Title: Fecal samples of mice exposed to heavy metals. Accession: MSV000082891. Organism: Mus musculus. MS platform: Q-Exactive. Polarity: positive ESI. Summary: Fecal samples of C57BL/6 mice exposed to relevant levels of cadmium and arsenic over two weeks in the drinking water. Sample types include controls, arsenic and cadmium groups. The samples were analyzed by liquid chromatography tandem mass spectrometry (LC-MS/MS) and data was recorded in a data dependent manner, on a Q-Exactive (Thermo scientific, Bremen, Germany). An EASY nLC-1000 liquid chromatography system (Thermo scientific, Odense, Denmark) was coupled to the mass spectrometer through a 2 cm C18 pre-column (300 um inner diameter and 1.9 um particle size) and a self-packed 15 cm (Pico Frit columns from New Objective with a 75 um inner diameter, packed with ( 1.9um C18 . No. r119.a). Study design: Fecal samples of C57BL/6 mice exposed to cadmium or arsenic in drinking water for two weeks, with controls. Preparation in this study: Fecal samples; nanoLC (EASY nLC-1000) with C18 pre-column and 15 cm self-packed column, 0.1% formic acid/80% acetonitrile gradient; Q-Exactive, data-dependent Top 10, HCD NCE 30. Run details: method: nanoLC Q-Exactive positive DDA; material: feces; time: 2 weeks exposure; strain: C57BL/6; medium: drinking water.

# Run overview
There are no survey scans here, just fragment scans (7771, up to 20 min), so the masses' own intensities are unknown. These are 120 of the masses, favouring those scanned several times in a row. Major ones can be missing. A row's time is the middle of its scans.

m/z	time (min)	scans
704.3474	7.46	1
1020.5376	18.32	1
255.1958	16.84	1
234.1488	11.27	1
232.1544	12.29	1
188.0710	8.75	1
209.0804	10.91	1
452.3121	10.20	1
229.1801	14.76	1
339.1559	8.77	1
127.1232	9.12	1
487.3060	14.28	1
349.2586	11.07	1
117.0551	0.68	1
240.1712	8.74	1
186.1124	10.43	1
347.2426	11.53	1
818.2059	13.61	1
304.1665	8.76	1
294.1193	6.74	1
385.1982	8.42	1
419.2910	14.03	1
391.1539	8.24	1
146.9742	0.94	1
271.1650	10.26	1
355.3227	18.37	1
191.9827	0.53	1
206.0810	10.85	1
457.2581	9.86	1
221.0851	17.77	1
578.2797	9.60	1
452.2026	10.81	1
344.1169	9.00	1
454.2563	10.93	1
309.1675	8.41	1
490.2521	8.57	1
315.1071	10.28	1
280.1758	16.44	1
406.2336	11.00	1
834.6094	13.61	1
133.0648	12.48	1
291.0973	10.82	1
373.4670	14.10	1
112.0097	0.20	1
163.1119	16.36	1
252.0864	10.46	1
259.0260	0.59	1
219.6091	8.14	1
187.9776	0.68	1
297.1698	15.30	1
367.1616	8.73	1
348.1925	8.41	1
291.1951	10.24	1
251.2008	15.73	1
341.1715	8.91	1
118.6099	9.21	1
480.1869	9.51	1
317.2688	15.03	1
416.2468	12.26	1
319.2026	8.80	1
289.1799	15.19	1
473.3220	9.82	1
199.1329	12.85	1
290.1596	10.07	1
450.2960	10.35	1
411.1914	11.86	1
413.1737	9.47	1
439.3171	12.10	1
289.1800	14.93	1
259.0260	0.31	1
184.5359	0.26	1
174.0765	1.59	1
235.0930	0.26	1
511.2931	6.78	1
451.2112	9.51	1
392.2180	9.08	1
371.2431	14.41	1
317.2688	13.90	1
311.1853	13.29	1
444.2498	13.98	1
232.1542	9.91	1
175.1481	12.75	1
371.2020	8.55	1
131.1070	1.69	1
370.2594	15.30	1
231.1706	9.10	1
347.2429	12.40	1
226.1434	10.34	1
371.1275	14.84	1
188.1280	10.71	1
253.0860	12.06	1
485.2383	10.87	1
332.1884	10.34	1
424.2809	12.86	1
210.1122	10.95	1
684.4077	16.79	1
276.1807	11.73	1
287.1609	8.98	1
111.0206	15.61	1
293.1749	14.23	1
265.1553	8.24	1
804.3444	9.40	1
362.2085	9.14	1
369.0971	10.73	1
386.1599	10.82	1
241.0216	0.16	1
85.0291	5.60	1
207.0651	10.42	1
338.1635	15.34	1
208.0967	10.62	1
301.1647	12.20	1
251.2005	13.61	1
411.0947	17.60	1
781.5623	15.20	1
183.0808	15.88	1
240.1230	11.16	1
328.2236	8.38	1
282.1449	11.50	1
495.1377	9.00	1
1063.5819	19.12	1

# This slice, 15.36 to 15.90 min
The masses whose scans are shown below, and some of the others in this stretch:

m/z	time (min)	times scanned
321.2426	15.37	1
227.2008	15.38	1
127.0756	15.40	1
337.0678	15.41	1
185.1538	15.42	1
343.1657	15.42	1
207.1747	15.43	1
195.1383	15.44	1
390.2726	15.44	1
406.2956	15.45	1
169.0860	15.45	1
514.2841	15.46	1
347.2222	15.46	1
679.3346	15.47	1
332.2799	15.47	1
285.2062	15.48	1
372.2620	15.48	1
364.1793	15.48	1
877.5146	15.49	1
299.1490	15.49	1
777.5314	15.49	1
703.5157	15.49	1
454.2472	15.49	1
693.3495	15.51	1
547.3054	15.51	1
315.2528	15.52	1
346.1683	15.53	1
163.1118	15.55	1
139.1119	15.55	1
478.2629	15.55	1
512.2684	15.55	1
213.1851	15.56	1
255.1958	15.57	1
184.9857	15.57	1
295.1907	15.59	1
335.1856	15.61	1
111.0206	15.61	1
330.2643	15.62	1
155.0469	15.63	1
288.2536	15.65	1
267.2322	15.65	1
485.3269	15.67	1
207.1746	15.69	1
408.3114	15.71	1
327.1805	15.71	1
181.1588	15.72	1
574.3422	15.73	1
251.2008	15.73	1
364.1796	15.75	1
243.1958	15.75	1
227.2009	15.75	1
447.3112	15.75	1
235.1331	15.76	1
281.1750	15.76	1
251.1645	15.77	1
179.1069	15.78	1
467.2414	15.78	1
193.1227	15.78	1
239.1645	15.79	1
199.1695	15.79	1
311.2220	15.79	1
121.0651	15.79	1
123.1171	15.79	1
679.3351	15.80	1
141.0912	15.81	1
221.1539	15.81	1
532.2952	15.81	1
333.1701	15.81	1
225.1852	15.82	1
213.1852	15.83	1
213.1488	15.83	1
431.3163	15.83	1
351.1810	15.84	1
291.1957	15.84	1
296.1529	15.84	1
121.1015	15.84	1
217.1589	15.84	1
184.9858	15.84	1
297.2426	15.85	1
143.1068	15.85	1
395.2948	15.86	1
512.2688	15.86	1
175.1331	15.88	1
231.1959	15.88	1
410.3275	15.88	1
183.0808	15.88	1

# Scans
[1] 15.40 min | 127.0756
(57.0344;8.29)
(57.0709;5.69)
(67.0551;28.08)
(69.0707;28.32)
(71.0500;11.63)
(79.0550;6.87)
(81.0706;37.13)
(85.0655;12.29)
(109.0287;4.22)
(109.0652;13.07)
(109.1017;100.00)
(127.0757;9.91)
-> Likely formula C7H10O2 ([M+H]+, ion C7H11O2+).
Fragment ions:
  m/z 57.0344 C3H5O+ (loss of C4H6O)
  m/z 57.0709 C4H9+ (loss of C3H2O2)
  m/z 67.0551 C5H7+ (loss of C2H4O2)
  m/z 69.0707 C5H9+ (loss of C2H2O2)
  m/z 71.0500 C4H7O+ (loss of C3H4O)
  m/z 79.0550 C6H7+ (loss of CH4O2)
  m/z 81.0706 C6H9+ (loss of CH2O2)
  m/z 85.0655 C5H9O+ (loss of C2H2O)
  m/z 109.0652 C7H9O+ (loss of H2O)
  m/z 127.0757 precursor

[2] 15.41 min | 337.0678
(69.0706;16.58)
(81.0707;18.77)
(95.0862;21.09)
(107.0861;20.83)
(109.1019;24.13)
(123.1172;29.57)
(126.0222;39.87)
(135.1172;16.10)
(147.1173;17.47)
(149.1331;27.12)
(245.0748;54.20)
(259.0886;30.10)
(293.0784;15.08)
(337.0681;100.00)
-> Best ion formula, uncertain: C17H14NaO6+. Another ion of the same compound would help confirm this.

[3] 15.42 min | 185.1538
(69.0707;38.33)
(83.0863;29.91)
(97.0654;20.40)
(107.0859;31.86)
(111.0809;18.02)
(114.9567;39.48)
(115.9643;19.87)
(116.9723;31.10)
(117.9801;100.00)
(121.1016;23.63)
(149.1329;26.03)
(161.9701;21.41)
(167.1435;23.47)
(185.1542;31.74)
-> Likely formula C11H20O2 ([M+H]+, ion C11H21O2+).
Fragment ions:
  m/z 69.0707 C5H9+
  m/z 83.0863 C6H11+
  m/z 97.0654 C6H9O+ (loss of C5H12O)
  m/z 107.0859 C8H11+
  m/z 111.0809 C7H11O+ (loss of C4H10O)
  m/z 121.1016 C9H13+
  m/z 149.1329 C11H17+ (loss of 2 H2O)
  m/z 167.1435 C11H19O+ (loss of H2O)
  m/z 185.1542 precursor

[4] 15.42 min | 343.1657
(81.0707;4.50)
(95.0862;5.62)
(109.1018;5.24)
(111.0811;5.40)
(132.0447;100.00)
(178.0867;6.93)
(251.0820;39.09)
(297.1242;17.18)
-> Tentatively CCOC(=O)Nc1ccccc1Cc1ccccc1NC(=O)OCC or a related isomer (C19H22N2O4, [M+H]+). Class: Benzene and substituted derivatives.
Candidates for C19H22N2O4 [M+H]+, with the chance of each:
  CCOC(=O)Nc1ccccc1Cc1ccccc1NC(=O)OCC 0.32
  CCOC(=O)Nc1ccc(Cc2ccc(NC(=O)OCC)cc2)cc1 0.26
  CCOC(=O)Nc1ccc(Cc2ccccc2NC(=O)OCC)cc1 0.06
  other 0.36
Fragment ions:
  m/z 81.0707 C6H9+
  m/z 95.0862 C7H11+
  m/z 109.1018 C8H13+
  m/z 111.0811 C7H11O+
  m/z 132.0447 C8H6NO+
  m/z 178.0867 C10H12NO2+
  m/z 297.1242 C17H17N2O3+ (loss of C2H6O)

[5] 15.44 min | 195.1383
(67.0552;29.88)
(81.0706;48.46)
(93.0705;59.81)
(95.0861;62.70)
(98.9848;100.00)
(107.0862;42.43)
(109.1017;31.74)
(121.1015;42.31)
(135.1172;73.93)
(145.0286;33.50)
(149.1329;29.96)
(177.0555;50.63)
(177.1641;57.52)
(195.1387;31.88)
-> Composition C12H19O2+; not identified further.
Fragment ions:
  m/z 67.0552 C5H7+
  m/z 81.0706 C6H9+
  m/z 93.0705 C7H9+
  m/z 95.0861 C7H11+
  m/z 107.0862 C8H11+ (loss of C4H8O2)
  m/z 109.1017 C8H13+ (loss of C4H6O2)
  m/z 121.1015 C9H13+ (loss of C3H6O2)
  m/z 135.1172 C10H15+ (loss of C2H4O2)
  m/z 149.1329 C11H17+ (loss of CH2O2)
  m/z 195.1387 precursor

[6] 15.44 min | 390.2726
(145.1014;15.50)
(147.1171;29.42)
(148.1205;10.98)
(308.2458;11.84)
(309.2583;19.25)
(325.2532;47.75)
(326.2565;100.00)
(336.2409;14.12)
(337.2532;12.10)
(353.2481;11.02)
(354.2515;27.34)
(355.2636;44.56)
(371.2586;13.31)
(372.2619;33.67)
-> Composition C24H37O4+; not identified further. The selected precursor is its M+1 isotope peak.

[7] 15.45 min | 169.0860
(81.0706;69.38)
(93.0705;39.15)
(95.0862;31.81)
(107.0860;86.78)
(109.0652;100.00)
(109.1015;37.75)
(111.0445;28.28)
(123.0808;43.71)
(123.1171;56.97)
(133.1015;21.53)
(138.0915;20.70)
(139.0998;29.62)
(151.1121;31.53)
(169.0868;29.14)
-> Mass differences fit CH2O2 to 123.0808, C2H4O2 to 109.0652, C2H2O3 to 95.0862. Small ions: 109.1015 C8H13+, 107.0860 C8H11+, 95.0862 C7H11+, 93.0705 C7H9+, 81.0706 C6H9+. No confident formula. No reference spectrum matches.

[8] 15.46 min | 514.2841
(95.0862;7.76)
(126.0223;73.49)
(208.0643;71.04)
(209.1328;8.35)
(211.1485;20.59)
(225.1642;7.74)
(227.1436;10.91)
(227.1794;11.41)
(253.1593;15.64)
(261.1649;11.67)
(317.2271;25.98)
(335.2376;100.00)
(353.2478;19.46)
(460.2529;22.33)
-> Tentatively 7-oxo-taurodeoxycholate, CC(CCC(=O)NCCS(=O)(=O)O)C1CCC2C3C(=O)CC4CC(O)CCC4(C)C3CC(O)C12C (C26H43NO7S, [M+H]+). Class: Steroids and steroid derivatives.
Candidates for C26H43NO7S [M+H]+, with the chance of each:
  7-oxo-taurodeoxycholate, CC(CCC(=O)NCCS(=O)(=O)O)C1CCC2C3C(=O)CC4CC(O)CCC4(C)C3CC(O)C12C 0.52
  other 0.48
Fragment ions:
  m/z 95.0862 C7H11+
  m/z 126.0223 C2H8NO3S+
  m/z 208.0643 C7H14NO4S+
  m/z 209.1328 C16H17+
  m/z 211.1485 C16H19+
  m/z 225.1642 C17H21+
  m/z 227.1436 C16H19O+
  m/z 227.1794 C17H23+
  m/z 253.1593 C18H21O+
  m/z 261.1649 C20H21+
  m/z 317.2271 C24H29+
  m/z 335.2376 C24H31O+
  m/z 353.2478 C24H33O2+
  m/z 460.2529 C26H38NO4S+ (loss of 3 H2O)

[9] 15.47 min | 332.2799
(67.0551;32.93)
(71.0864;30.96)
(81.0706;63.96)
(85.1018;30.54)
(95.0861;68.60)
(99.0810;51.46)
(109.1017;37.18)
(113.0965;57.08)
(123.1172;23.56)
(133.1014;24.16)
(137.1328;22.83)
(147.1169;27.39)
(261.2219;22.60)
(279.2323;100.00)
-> Likely formula C18H34O4 ([M+NH4]+, ion C18H38NO4+).
Fragment ions:
  m/z 67.0551 C5H7+
  m/z 71.0864 C5H11+
  m/z 81.0706 C6H9+
  m/z 85.1018 C6H13+
  m/z 95.0861 C7H11+
  m/z 99.0810 C6H11O+
  m/z 109.1017 C8H13+
  m/z 113.0965 C7H13O+
  m/z 123.1172 C9H15+
  m/z 133.1014 C10H13+
  m/z 137.1328 C10H17+
  m/z 147.1169 C11H15+
  m/z 261.2219 C18H29O+
  m/z 279.2323 C18H31O2+ (loss of 2 H2O + NH3)

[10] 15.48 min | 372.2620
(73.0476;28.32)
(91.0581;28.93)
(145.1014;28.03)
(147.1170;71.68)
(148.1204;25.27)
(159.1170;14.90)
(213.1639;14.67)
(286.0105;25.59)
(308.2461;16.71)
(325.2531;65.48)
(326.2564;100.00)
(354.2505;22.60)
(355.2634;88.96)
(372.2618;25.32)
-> Best ion formula, uncertain: C24H35O3+. The selected precursor is its M+1 isotope peak.

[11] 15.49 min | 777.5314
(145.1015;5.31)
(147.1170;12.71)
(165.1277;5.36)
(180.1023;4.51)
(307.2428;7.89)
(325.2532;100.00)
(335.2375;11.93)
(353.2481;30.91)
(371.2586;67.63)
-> Best ion formula, uncertain: C48H73O8+.
Fragment ions:
  m/z 145.1015 C11H13+
  m/z 147.1170 C11H15+
  m/z 165.1277 C11H17O+
  m/z 307.2428 C23H31+
  m/z 325.2532 C23H33O+
  m/z 335.2375 C24H31O+
  m/z 353.2481 C24H33O2+
  m/z 371.2586 C24H35O3+

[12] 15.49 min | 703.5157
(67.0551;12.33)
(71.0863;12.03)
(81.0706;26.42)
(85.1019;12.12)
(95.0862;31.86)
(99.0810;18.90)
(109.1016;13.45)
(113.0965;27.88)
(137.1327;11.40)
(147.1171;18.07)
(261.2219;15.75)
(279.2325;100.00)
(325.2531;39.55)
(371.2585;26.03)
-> Tentative formulas, best first: C42H71O8+ 0.69. The first would be C42H70O8 as [M+H]+. If C42H71O8+: assigned ions: 371.2585 C24H35O3+, 325.2531 C23H33O+, 279.2325 C18H31O2+, 261.2219 C18H29O+, 147.1171 C11H15+, 137.1327 C10H17+, 113.0965 C7H13O+, 109.1016 C8H13+, 99.0810 C6H11O+, 95.0862 C7H11+, 85.1019 C6H13+, 81.0706 C6H9+, 71.0863 C5H11+, 67.0551 C5H7+. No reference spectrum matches.

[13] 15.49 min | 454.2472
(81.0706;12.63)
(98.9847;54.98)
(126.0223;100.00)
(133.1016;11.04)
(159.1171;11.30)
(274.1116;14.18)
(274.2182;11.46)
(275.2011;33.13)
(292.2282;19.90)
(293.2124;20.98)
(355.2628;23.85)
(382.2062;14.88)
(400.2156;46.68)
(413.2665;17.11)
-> Mass differences fit 3 H2O to 400.2156. Small ions: 159.1171 C12H15+, 133.1016 C10H13+, 81.0706 C6H9+. No confident formula. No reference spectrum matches.

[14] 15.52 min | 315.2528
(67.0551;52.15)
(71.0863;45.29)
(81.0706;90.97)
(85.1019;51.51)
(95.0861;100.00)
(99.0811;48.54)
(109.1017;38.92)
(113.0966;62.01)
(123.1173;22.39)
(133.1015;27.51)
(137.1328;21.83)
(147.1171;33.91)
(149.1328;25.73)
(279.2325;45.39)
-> Elutes with scan 9, and together they fit one molecule, C18H34O4, as [M+NH4]+ there and [M+H]+ here. So this ion is probably C18H35O4+.
Fragment ions:
  m/z 67.0551 C5H7+
  m/z 71.0863 C5H11+
  m/z 81.0706 C6H9+
  m/z 85.1019 C6H13+
  m/z 95.0861 C7H11+
  m/z 99.0811 C6H11O+
  m/z 109.1017 C8H13+
  m/z 113.0966 C7H13O+
  m/z 123.1173 C9H15+
  m/z 133.1015 C10H13+
  m/z 137.1328 C10H17+
  m/z 147.1171 C11H15+
  m/z 149.1328 C11H17+
  m/z 279.2325 C18H31O2+ (loss of 2 H2O)

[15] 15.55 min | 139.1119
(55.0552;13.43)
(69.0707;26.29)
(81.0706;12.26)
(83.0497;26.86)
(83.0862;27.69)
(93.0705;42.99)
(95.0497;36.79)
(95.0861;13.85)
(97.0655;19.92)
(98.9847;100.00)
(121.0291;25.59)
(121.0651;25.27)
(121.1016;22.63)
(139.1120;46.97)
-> Likely formula C9H14O ([M+H]+, ion C9H15O+).
Candidates for C9H14O [M+H]+, with the chance of each:
  2-pentylfuran, CCCCCc1ccco1 0.09
  3-methylocta-1,4,6-trien-3-ol, C=CC(C)(O)C=CC=CC 0.04
  7-methyloct-6-en-1-yn-3-ol, C#CC(O)CCC=C(C)C 0.04
  other 0.83
Fragment ions:
  m/z 55.0552 C4H7+ (loss of C5H8O)
  m/z 69.0707 C5H9+ (loss of C4H6O)
  m/z 81.0706 C6H9+ (loss of C3H6O)
  m/z 83.0497 C5H7O+ (loss of C4H8)
  m/z 83.0862 C6H11+ (loss of C3H4O)
  m/z 93.0705 C7H9+ (loss of C2H6O)
  m/z 95.0497 C6H7O+ (loss of C3H8)
  m/z 95.0861 C7H11+ (loss of C2H4O)
  m/z 97.0655 C6H9O+ (loss of C3H6)
  m/z 121.1016 C9H13+ (loss of H2O)
  m/z 139.1120 precursor

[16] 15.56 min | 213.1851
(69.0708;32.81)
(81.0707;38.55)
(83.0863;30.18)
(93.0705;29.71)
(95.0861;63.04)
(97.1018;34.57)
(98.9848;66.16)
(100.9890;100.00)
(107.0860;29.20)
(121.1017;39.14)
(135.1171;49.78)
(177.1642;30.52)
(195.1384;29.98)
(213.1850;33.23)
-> Likely formula C13H24O2 ([M+H]+, ion C13H25O2+).
Fragment ions:
  m/z 69.0708 C5H9+
  m/z 81.0707 C6H9+
  m/z 83.0863 C6H11+
  m/z 93.0705 C7H9+
  m/z 95.0861 C7H11+
  m/z 97.1018 C7H13+
  m/z 107.0860 C8H11+
  m/z 135.1171 C10H15+
  m/z 177.1642 C13H21+ (loss of 2 H2O)
  m/z 213.1850 precursor

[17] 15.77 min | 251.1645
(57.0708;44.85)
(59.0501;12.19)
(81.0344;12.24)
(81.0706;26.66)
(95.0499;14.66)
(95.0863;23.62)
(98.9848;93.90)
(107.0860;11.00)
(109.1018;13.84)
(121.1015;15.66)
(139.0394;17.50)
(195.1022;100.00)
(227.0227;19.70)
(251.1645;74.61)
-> Likely formula C15H22O3 ([M+H]+, ion C15H23O3+). Class: Benzene and substituted derivatives.
Candidates for C15H22O3 [M+H]+, with the chance of each:
  3,5-Di-Tert-Butyl-4-Hydroxybenzoic Acid, CC(C)(C)c1cc(C(=O)O)cc(C(C)(C)C)c1O 0.12
  other 0.88
Fragment ions:
  m/z 57.0708 C4H9+
  m/z 59.0501 C3H7O+
  m/z 81.0344 C5H5O+
  m/z 81.0706 C6H9+
  m/z 95.0499 C6H7O+
  m/z 95.0863 C7H11+
  m/z 107.0860 C8H11+
  m/z 109.1018 C8H13+
  m/z 121.1015 C9H13+
  m/z 139.0394 C7H7O3+
  m/z 195.1022 C11H15O3+ (loss of C4H8)
  m/z 251.1645 precursor

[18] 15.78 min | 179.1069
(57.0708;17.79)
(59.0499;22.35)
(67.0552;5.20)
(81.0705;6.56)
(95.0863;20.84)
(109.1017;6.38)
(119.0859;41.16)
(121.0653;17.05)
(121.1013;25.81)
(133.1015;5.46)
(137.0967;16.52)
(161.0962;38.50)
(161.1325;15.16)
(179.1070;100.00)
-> Composition C11H15O2+; not identified further.
Fragment ions:
  m/z 57.0708 C4H9+
  m/z 59.0499 C3H7O+
  m/z 67.0552 C5H7+
  m/z 81.0705 C6H9+ (loss of C5H6O2)
  m/z 95.0863 C7H11+ (loss of C4H4O2)
  m/z 109.1017 C8H13+ (loss of C3H2O2)
  m/z 119.0859 C9H11+ (loss of C2H4O2)
  m/z 121.0653 C8H9O+ (loss of C3H6O)
  m/z 121.1013 C9H13+ (loss of C2H2O2)
  m/z 133.1015 C10H13+ (loss of CH2O2)
  m/z 137.0967 C9H13O+ (loss of C2H2O)
  m/z 161.0962 C11H13O+ (loss of H2O)
  m/z 179.1070 precursor

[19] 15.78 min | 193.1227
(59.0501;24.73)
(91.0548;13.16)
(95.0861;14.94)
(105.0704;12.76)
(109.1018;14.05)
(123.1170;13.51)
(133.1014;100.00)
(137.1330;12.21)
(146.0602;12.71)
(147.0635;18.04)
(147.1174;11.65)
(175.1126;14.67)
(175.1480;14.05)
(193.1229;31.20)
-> Composition C12H17O2+; not identified further.
Fragment ions:
  m/z 59.0501 C3H7O+
  m/z 91.0548 C7H7+
  m/z 95.0861 C7H11+ (loss of C5H6O2)
  m/z 105.0704 C8H9+ (loss of C4H8O2)
  m/z 109.1018 C8H13+ (loss of C4H4O2)
  m/z 123.1170 C9H15+ (loss of C3H2O2)
  m/z 133.1014 C10H13+ (loss of C2H4O2)
  m/z 137.1330 C10H17+ (loss of C2O2)
  m/z 147.1174 C11H15+ (loss of CH2O2)
  m/z 175.1126 C12H15O+ (loss of H2O)
  m/z 193.1229 precursor

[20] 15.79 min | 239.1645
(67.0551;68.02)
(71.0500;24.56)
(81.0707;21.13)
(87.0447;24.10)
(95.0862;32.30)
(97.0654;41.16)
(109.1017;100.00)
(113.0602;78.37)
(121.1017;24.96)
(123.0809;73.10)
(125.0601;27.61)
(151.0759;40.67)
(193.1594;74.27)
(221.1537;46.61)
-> Composition C14H23O3+; not identified further.
Fragment ions:
  m/z 67.0551 C5H7+
  m/z 71.0500 C4H7O+
  m/z 81.0707 C6H9+
  m/z 87.0447 C4H7O2+
  m/z 95.0862 C7H11+
  m/z 97.0654 C6H9O+
  m/z 109.1017 C8H13+
  m/z 113.0602 C6H9O2+
  m/z 121.1017 C9H13+
  m/z 123.0809 C8H11O+
  m/z 125.0601 C7H9O2+
  m/z 151.0759 C9H11O2+ (loss of C5H12O)
  m/z 193.1594 C13H21O+ (loss of CH2O2)
  m/z 221.1537 C14H21O2+ (loss of H2O)

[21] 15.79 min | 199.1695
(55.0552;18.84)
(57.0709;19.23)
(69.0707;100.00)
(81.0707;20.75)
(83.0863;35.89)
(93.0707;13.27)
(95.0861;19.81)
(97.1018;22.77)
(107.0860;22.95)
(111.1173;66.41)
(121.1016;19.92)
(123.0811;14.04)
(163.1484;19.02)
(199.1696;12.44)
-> Likely formula C12H22O2 ([M+H]+, ion C12H23O2+). Class: Lactones.
Fragment ions:
  m/z 55.0552 C4H7+
  m/z 57.0709 C4H9+
  m/z 69.0707 C5H9+
  m/z 81.0707 C6H9+
  m/z 83.0863 C6H11+
  m/z 93.0707 C7H9+
  m/z 95.0861 C7H11+
  m/z 97.1018 C7H13+
  m/z 107.0860 C8H11+
  m/z 111.1173 C8H15+ (loss of C4H8O2)
  m/z 121.1016 C9H13+
  m/z 163.1484 C12H19+ (loss of 2 H2O)
  m/z 199.1696 precursor

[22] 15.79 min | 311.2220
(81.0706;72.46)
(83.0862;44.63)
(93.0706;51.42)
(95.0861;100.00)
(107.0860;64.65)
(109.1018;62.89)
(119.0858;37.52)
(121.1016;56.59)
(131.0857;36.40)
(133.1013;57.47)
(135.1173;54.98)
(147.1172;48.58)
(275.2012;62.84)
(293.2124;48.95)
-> Composition C18H31O4+; not identified further.
Candidates for C18H30O4 [M+H]+, with the chance of each:
  Sterebin A, CC(=O)C=CC1C(C)(O)C(O)C(O)C2C(C)(C)CCCC21C 0.05
  other 0.95
Fragment ions:
  m/z 81.0706 C6H9+
  m/z 83.0862 C6H11+
  m/z 93.0706 C7H9+
  m/z 95.0861 C7H11+
  m/z 107.0860 C8H11+
  m/z 109.1018 C8H13+
  m/z 119.0858 C9H11+
  m/z 121.1016 C9H13+
  m/z 131.0857 C10H11+
  m/z 133.1013 C10H13+
  m/z 135.1173 C10H15+
  m/z 147.1172 C11H15+
  m/z 275.2012 C18H27O2+ (loss of 2 H2O)
  m/z 293.2124 C18H29O3+ (loss of H2O)

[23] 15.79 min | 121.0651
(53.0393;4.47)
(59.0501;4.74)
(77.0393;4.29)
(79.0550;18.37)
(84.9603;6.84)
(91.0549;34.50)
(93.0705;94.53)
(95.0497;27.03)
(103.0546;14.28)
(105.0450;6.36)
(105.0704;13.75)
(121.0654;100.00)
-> Composition C8H9O+; not identified further.
Fragment ions:
  m/z 53.0393 C4H5+ (loss of C4H4O)
  m/z 77.0393 C6H5+ (loss of C2H4O)
  m/z 79.0550 C6H7+ (loss of C2H2O)
  m/z 91.0549 C7H7+ (loss of CH2O)
  m/z 93.0705 C7H9+ (loss of CO)
  m/z 95.0497 C6H7O+ (loss of C2H2)
  m/z 103.0546 C8H7+ (loss of H2O)
  m/z 121.0654 precursor

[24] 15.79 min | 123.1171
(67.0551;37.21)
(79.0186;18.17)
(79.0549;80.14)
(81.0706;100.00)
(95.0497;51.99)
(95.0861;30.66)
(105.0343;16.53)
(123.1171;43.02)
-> Composition C9H15+; not identified further.
Fragment ions:
  m/z 67.0551 C5H7+ (loss of C4H8)
  m/z 79.0549 C6H7+ (loss of C3H8)
  m/z 81.0706 C6H9+ (loss of C3H6)
  m/z 95.0861 C7H11+ (loss of C2H4)
  m/z 123.1171 precursor

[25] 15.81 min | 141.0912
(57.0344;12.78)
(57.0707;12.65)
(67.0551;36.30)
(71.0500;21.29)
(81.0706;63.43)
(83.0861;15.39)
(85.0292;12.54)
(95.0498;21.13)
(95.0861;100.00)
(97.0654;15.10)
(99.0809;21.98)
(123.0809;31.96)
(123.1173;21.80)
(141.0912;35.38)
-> Composition C8H13O2+; not identified further.
Fragment ions:
  m/z 57.0344 C3H5O+ (loss of C5H8O)
  m/z 57.0707 C4H9+ (loss of C4H4O2)
  m/z 67.0551 C5H7+ (loss of C3H6O2)
  m/z 71.0500 C4H7O+ (loss of C4H6O)
  m/z 81.0706 C6H9+ (loss of C2H4O2)
  m/z 83.0861 C6H11+ (loss of C2H2O2)
  m/z 85.0292 C4H5O2+ (loss of C4H8)
  m/z 95.0498 C6H7O+ (loss of C2H6O)
  m/z 95.0861 C7H11+ (loss of CH2O2)
  m/z 97.0654 C6H9O+ (loss of C2H4O)
  m/z 99.0809 C6H11O+ (loss of C2H2O)
  m/z 123.0809 C8H11O+ (loss of H2O)
  m/z 141.0912 precursor

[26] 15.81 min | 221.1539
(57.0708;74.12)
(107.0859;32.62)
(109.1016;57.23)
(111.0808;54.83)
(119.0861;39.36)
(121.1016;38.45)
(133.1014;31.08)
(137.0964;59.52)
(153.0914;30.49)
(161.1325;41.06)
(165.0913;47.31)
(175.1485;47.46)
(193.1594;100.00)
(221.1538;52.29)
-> Composition C14H21O2+; not identified further.
Fragment ions:
  m/z 57.0708 C4H9+
  m/z 107.0859 C8H11+
  m/z 109.1016 C8H13+
  m/z 111.0808 C7H11O+
  m/z 119.0861 C9H11+
  m/z 121.1016 C9H13+
  m/z 133.1014 C10H13+ (loss of C4H8O2)
  m/z 137.0964 C9H13O+ (loss of C5H8O)
  m/z 153.0914 C9H13O2+ (loss of C5H8)
  m/z 161.1325 C12H17+ (loss of C2H4O2)
  m/z 165.0913 C10H13O2+ (loss of C4H8)
  m/z 175.1485 C13H19+ (loss of CH2O2)
  m/z 193.1594 C13H21O+ (loss of CO)
  m/z 221.1538 precursor

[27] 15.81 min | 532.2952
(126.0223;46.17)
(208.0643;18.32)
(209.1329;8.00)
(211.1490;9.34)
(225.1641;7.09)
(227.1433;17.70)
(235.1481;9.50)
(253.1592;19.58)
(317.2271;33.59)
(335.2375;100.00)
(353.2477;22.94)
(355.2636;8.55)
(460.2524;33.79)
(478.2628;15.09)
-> Likely formula C26H45NO8S ([M+H]+, ion C26H46NO8S+). Class: Steroids and steroid derivatives.
Candidates for C26H45NO8S [M+H]+, with the chance of each:
  CC(CCC(=O)NCCS(=O)(=O)O)C1CCC2C3C(O)CC4C(O)C(O)CCC4(C)C3CC(O)C12C 0.05
  CC(CCC(=O)NCCS(=O)(=O)O)C1CCC2C3C(O)C(O)C4CC(O)CCC4(C)C3CC(O)C12C (in silico) 0.04
  CC(CCC(=O)NCCS(=O)(=O)O)C1CCC2(O)C3C(O)CC4CC(O)CC(O)C4(C)C3CCC12C 0.04
  other 0.87
Fragment ions:
  m/z 126.0223 C2H8NO3S+
  m/z 208.0643 C7H14NO4S+
  m/z 209.1329 C16H17+
  m/z 211.1490 C16H19+
  m/z 225.1641 C17H21+
  m/z 227.1433 C16H19O+
  m/z 235.1481 C18H19+
  m/z 253.1592 C18H21O+
  m/z 317.2271 C24H29+
  m/z 335.2375 C24H31O+
  m/z 353.2477 C24H33O2+
  m/z 355.2636 C24H35O2+
  m/z 460.2524 C26H38NO4S+
  m/z 478.2628 C26H40NO5S+ (loss of 3 H2O)

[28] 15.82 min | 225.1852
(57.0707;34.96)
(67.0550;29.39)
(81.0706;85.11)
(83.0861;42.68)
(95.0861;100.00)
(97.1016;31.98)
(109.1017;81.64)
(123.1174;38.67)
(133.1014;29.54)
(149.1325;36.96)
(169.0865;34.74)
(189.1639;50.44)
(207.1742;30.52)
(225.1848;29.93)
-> Composition C14H25O2+; not identified further.
Fragment ions:
  m/z 57.0707 C4H9+
  m/z 67.0550 C5H7+
  m/z 81.0706 C6H9+
  m/z 83.0861 C6H11+
  m/z 95.0861 C7H11+
  m/z 97.1016 C7H13+
  m/z 109.1017 C8H13+
  m/z 123.1174 C9H15+
  m/z 149.1325 C11H17+ (loss of C3H8O2)
  m/z 189.1639 C14H21+ (loss of 2 H2O)
  m/z 207.1742 C14H23O+ (loss of H2O)
  m/z 225.1848 precursor

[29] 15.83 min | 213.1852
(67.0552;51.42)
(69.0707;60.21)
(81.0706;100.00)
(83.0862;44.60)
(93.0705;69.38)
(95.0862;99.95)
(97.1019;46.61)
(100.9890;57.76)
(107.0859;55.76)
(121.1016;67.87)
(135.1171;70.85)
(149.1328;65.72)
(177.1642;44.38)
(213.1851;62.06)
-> Composition C13H25O2+; not identified further.
Fragment ions:
  m/z 67.0552 C5H7+
  m/z 69.0707 C5H9+
  m/z 81.0706 C6H9+
  m/z 83.0862 C6H11+
  m/z 93.0705 C7H9+
  m/z 95.0862 C7H11+
  m/z 97.1019 C7H13+
  m/z 107.0859 C8H11+
  m/z 135.1171 C10H15+
  m/z 149.1328 C11H17+
  m/z 177.1642 C13H21+ (loss of 2 H2O)
  m/z 213.1851 precursor

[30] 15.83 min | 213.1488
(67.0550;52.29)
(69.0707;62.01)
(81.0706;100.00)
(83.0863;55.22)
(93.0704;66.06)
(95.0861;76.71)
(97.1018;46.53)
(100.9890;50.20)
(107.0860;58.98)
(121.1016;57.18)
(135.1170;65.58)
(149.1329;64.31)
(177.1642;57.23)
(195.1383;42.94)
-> Composition C12H21O3+; not identified further.
Fragment ions:
  m/z 67.0550 C5H7+
  m/z 69.0707 C5H9+
  m/z 81.0706 C6H9+
  m/z 83.0863 C6H11+
  m/z 93.0704 C7H9+
  m/z 95.0861 C7H11+
  m/z 97.1018 C7H13+
  m/z 107.0860 C8H11+
  m/z 121.1016 C9H13+ (loss of C3H8O3)
  m/z 135.1170 C10H15+ (loss of C2H6O3)
  m/z 149.1329 C11H17+ (loss of CH2O2 + H2O)
  m/z 195.1383 C12H19O2+ (loss of H2O)

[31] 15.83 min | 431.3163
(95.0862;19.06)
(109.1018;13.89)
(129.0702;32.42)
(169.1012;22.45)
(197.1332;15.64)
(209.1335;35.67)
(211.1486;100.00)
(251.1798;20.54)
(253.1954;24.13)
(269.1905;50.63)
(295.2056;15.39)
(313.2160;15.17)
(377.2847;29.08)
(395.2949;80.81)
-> Composition C27H43O4+; not identified further. Class: Steroids and steroid derivatives.
Fragment ions:
  m/z 95.0862 C7H11+
  m/z 109.1018 C8H13+
  m/z 129.0702 C10H9+
  m/z 169.1012 C13H13+
  m/z 197.1332 C15H17+
  m/z 209.1335 C16H17+
  m/z 211.1486 C16H19+
  m/z 253.1954 C19H25+
  m/z 269.1905 C19H25O+
  m/z 313.2160 C21H29O2+
  m/z 377.2847 C27H37O+ (loss of 3 H2O)
  m/z 395.2949 C27H39O2+ (loss of 2 H2O)

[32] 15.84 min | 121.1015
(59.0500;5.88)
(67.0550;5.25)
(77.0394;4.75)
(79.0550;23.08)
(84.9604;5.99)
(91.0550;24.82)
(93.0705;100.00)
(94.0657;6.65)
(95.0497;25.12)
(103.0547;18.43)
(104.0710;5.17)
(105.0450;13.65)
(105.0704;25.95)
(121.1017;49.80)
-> Composition C9H13+; not identified further.
Candidates for C9H14O [M+H-H2O]+, with the chance of each:
  2-methylocta-3,5,7-trien-2-ol, C=CC=CC=CC(C)(C)O 0.13
  nona-3,5,7-trien-2-ol, CC=CC=CC=CC(C)O 0.09
  2,6-dimethylhept-5-en-3-yn-2-ol, CC(C)=CC#CC(C)(C)O 0.04
  other 0.74
Fragment ions:
  m/z 67.0550 C5H7+ (loss of C4H6)
  m/z 77.0394 C6H5+ (loss of C3H8)
  m/z 79.0550 C6H7+ (loss of C3H6)
  m/z 91.0550 C7H7+ (loss of C2H6)
  m/z 93.0705 C7H9+ (loss of C2H4)
  m/z 105.0704 C8H9+ (loss of CH4)
  m/z 121.1017 precursor

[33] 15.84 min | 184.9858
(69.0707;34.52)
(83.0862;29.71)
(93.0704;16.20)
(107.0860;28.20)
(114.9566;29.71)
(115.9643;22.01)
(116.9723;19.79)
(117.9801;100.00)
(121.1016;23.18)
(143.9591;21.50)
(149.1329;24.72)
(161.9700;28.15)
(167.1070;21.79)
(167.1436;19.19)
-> No confident formula. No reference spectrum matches.

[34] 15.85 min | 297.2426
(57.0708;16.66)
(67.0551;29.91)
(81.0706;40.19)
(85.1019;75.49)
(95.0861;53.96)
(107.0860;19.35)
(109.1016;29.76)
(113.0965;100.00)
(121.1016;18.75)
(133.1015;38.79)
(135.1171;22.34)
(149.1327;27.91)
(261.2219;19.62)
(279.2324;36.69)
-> Composition C18H33O3+; not identified further. Class: Fatty Acyls.
Fragment ions:
  m/z 57.0708 C4H9+
  m/z 67.0551 C5H7+
  m/z 81.0706 C6H9+
  m/z 85.1019 C6H13+
  m/z 95.0861 C7H11+
  m/z 107.0860 C8H11+
  m/z 109.1016 C8H13+
  m/z 113.0965 C7H13O+
  m/z 121.1016 C9H13+
  m/z 133.1015 C10H13+
  m/z 135.1171 C10H15+
  m/z 149.1327 C11H17+
  m/z 261.2219 C18H29O+ (loss of 2 H2O)
  m/z 279.2324 C18H31O2+ (loss of H2O)

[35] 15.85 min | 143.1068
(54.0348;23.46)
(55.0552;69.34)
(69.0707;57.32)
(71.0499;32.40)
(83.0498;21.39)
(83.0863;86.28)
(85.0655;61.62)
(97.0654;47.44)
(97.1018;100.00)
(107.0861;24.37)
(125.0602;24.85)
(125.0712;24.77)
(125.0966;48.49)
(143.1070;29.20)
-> Likely formula C8H14O2 ([M+H]+, ion C8H15O2+).
Fragment ions:
  m/z 55.0552 C4H7+ (loss of C4H8O2)
  m/z 69.0707 C5H9+ (loss of C3H6O2)
  m/z 71.0499 C4H7O+ (loss of C4H8O)
  m/z 83.0498 C5H7O+ (loss of C3H8O)
  m/z 83.0863 C6H11+ (loss of C2H4O2)
  m/z 85.0655 C5H9O+ (loss of C3H6O)
  m/z 97.0654 C6H9O+ (loss of C2H6O)
  m/z 97.1018 C7H13+ (loss of CH2O2)
  m/z 107.0861 C8H11+ (loss of 2 H2O)
  m/z 125.0966 C8H13O+ (loss of H2O)
  m/z 143.1070 precursor

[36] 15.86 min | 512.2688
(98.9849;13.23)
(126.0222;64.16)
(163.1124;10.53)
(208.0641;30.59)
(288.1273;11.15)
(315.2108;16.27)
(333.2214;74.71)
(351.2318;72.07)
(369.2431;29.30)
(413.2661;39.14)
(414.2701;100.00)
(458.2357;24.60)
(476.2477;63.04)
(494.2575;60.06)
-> Composition C26H42NO7S+; not identified further. Class: Steroids and steroid derivatives.
Fragment ions:
  m/z 126.0222 C2H8NO3S+
  m/z 163.1124 C11H15O+
  m/z 208.0641 C7H14NO4S+
  m/z 288.1273 C13H22NO4S+
  m/z 315.2108 C24H27+
  m/z 333.2214 C24H29O+
  m/z 351.2318 C24H31O2+
  m/z 369.2431 C24H33O3+
  m/z 414.2701 C22H40NO4S+ (loss of C4H2O3)
  m/z 476.2477 C26H38NO5S+ (loss of 2 H2O)
  m/z 494.2575 C26H40NO6S+ (loss of H2O)

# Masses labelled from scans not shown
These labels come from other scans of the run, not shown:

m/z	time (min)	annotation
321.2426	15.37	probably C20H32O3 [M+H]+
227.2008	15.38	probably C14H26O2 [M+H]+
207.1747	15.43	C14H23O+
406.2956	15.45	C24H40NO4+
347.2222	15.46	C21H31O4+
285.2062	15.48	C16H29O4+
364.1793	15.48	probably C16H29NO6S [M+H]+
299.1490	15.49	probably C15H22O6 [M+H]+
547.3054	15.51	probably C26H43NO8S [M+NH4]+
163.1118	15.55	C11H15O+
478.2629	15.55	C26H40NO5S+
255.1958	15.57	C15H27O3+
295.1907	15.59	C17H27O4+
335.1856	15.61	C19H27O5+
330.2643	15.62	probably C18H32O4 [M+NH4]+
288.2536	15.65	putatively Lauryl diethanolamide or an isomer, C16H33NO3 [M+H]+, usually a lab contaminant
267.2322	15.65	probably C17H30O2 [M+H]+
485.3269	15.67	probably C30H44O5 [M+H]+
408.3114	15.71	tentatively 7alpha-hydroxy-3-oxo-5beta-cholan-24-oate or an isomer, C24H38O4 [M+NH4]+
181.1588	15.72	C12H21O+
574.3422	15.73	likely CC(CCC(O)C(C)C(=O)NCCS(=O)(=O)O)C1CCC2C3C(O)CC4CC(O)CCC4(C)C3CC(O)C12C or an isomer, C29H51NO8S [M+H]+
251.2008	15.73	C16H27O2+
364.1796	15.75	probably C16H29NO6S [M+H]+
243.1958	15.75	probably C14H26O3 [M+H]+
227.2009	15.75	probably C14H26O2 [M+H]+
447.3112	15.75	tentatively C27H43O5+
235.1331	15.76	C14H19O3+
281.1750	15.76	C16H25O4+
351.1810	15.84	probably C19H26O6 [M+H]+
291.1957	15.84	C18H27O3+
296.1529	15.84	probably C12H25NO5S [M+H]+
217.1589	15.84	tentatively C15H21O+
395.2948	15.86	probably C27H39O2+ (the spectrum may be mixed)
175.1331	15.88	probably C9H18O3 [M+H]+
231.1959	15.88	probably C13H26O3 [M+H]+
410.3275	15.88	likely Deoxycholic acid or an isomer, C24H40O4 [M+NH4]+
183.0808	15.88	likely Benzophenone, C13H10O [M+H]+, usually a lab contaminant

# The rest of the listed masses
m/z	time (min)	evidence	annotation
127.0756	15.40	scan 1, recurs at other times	probably C7H10O2 [M+H]+ (perhaps background, or a peak's tail)
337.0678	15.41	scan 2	tentatively C17H14NaO6+
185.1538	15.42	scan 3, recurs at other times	probably C11H20O2 [M+H]+ (perhaps background, or a peak's tail)
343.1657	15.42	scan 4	tentatively CCOC(=O)Nc1ccccc1Cc1ccccc1NC(=O)OCC or an isomer, C19H22N2O4 [M+H]+, usually a lab contaminant
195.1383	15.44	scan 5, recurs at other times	C12H19O2+ (perhaps background, or a peak's tail)
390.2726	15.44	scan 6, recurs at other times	perhaps an isotope peak of C24H37O4+ (perhaps background, or a peak's tail)
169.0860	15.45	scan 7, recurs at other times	unlabelled (perhaps background, or a peak's tail)
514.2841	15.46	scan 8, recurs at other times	tentatively 7-oxo-taurodeoxycholate, C26H43NO7S [M+H]+ (perhaps background, or a peak's tail)
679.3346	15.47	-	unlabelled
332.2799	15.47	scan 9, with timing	probably [M+NH4]+ of the molecule that gives 315.2528 (C18H34O4)
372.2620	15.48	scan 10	perhaps an isotope peak of C24H35O3+
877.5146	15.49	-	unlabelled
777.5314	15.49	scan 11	tentatively C48H73O8+
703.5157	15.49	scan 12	unlabelled
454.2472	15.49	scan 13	unlabelled
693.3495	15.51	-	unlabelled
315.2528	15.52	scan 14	probably C18H34O4 [M+H]+
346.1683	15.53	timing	probably [M+H-H2O]+ of the molecule that gives 364.1793 (C16H29NO6S)
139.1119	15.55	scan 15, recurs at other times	probably C9H14O [M+H]+ (perhaps background, or a peak's tail)
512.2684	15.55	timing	probably [M+H-H2O]+ of the molecule that gives 547.3054 (C26H43NO8S)
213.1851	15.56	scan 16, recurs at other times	probably C13H24O2 [M+H]+ (perhaps background, or a peak's tail)
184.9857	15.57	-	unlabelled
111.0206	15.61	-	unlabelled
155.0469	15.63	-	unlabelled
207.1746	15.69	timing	probably [M+H-2H2O]+ of the molecule that gives 243.1958 (C14H26O3)
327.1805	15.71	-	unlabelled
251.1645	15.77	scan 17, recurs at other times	probably C15H22O3 [M+H]+ (perhaps background, or a peak's tail)
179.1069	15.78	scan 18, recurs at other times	C11H15O2+ (perhaps background, or a peak's tail)
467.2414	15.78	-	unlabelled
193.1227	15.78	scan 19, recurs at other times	C12H17O2+ (perhaps background, or a peak's tail)
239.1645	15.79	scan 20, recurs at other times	C14H23O3+ (perhaps background, or a peak's tail)
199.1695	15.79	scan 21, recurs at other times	probably C12H22O2 [M+H]+ (perhaps background, or a peak's tail)
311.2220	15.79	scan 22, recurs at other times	C18H31O4+ (perhaps background, or a peak's tail)
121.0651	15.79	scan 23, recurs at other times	C8H9O+ (perhaps background, or a peak's tail)
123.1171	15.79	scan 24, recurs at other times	C9H15+ (perhaps background, or a peak's tail)
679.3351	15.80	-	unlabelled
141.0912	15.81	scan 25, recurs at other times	C8H13O2+ (perhaps background, or a peak's tail)
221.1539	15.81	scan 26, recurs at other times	C14H21O2+ (perhaps background, or a peak's tail)
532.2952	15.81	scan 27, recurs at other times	probably C26H45NO8S [M+H]+ (perhaps background, or a peak's tail)
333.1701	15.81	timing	probably [M+H-H2O]+ of the molecule that gives 351.1810 (C19H26O6)
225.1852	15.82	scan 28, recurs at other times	C14H25O2+ (perhaps background, or a peak's tail)
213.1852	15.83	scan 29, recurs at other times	C13H25O2+ (perhaps background, or a peak's tail)
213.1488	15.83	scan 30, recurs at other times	C12H21O3+ (perhaps background, or a peak's tail)
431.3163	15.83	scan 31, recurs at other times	C27H43O4+ (perhaps background, or a peak's tail)
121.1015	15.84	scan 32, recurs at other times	C9H13+ (perhaps background, or a peak's tail)
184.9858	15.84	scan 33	unlabelled
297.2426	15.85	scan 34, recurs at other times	C18H33O3+ (perhaps background, or a peak's tail)
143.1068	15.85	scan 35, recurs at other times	probably C8H14O2 [M+H]+ (perhaps background, or a peak's tail)
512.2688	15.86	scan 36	C26H42NO7S+

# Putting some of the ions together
- At 15.48 min, 2 masses probably come from one molecule, C16H29NO6S: 364.1793 [M+H]+ and 346.1683 [M+H-H2O]+.
- At 15.51 min, 2 masses probably come from one molecule, C26H43NO8S: 547.3054 [M+NH4]+ and 512.2684 [M+H-H2O]+.
- At 15.52 min, 2 masses probably come from one molecule, C18H34O4: 315.2528 [M+H]+ and 332.2799 [M+NH4]+.
- At 15.75 min, 2 masses probably come from one molecule, C14H26O3: 243.1958 [M+H]+ and 207.1746 [M+H-2H2O]+.
- At 15.84 min, 2 masses probably come from one molecule, C19H26O6: 351.1810 [M+H]+ and 333.1701 [M+H-H2O]+.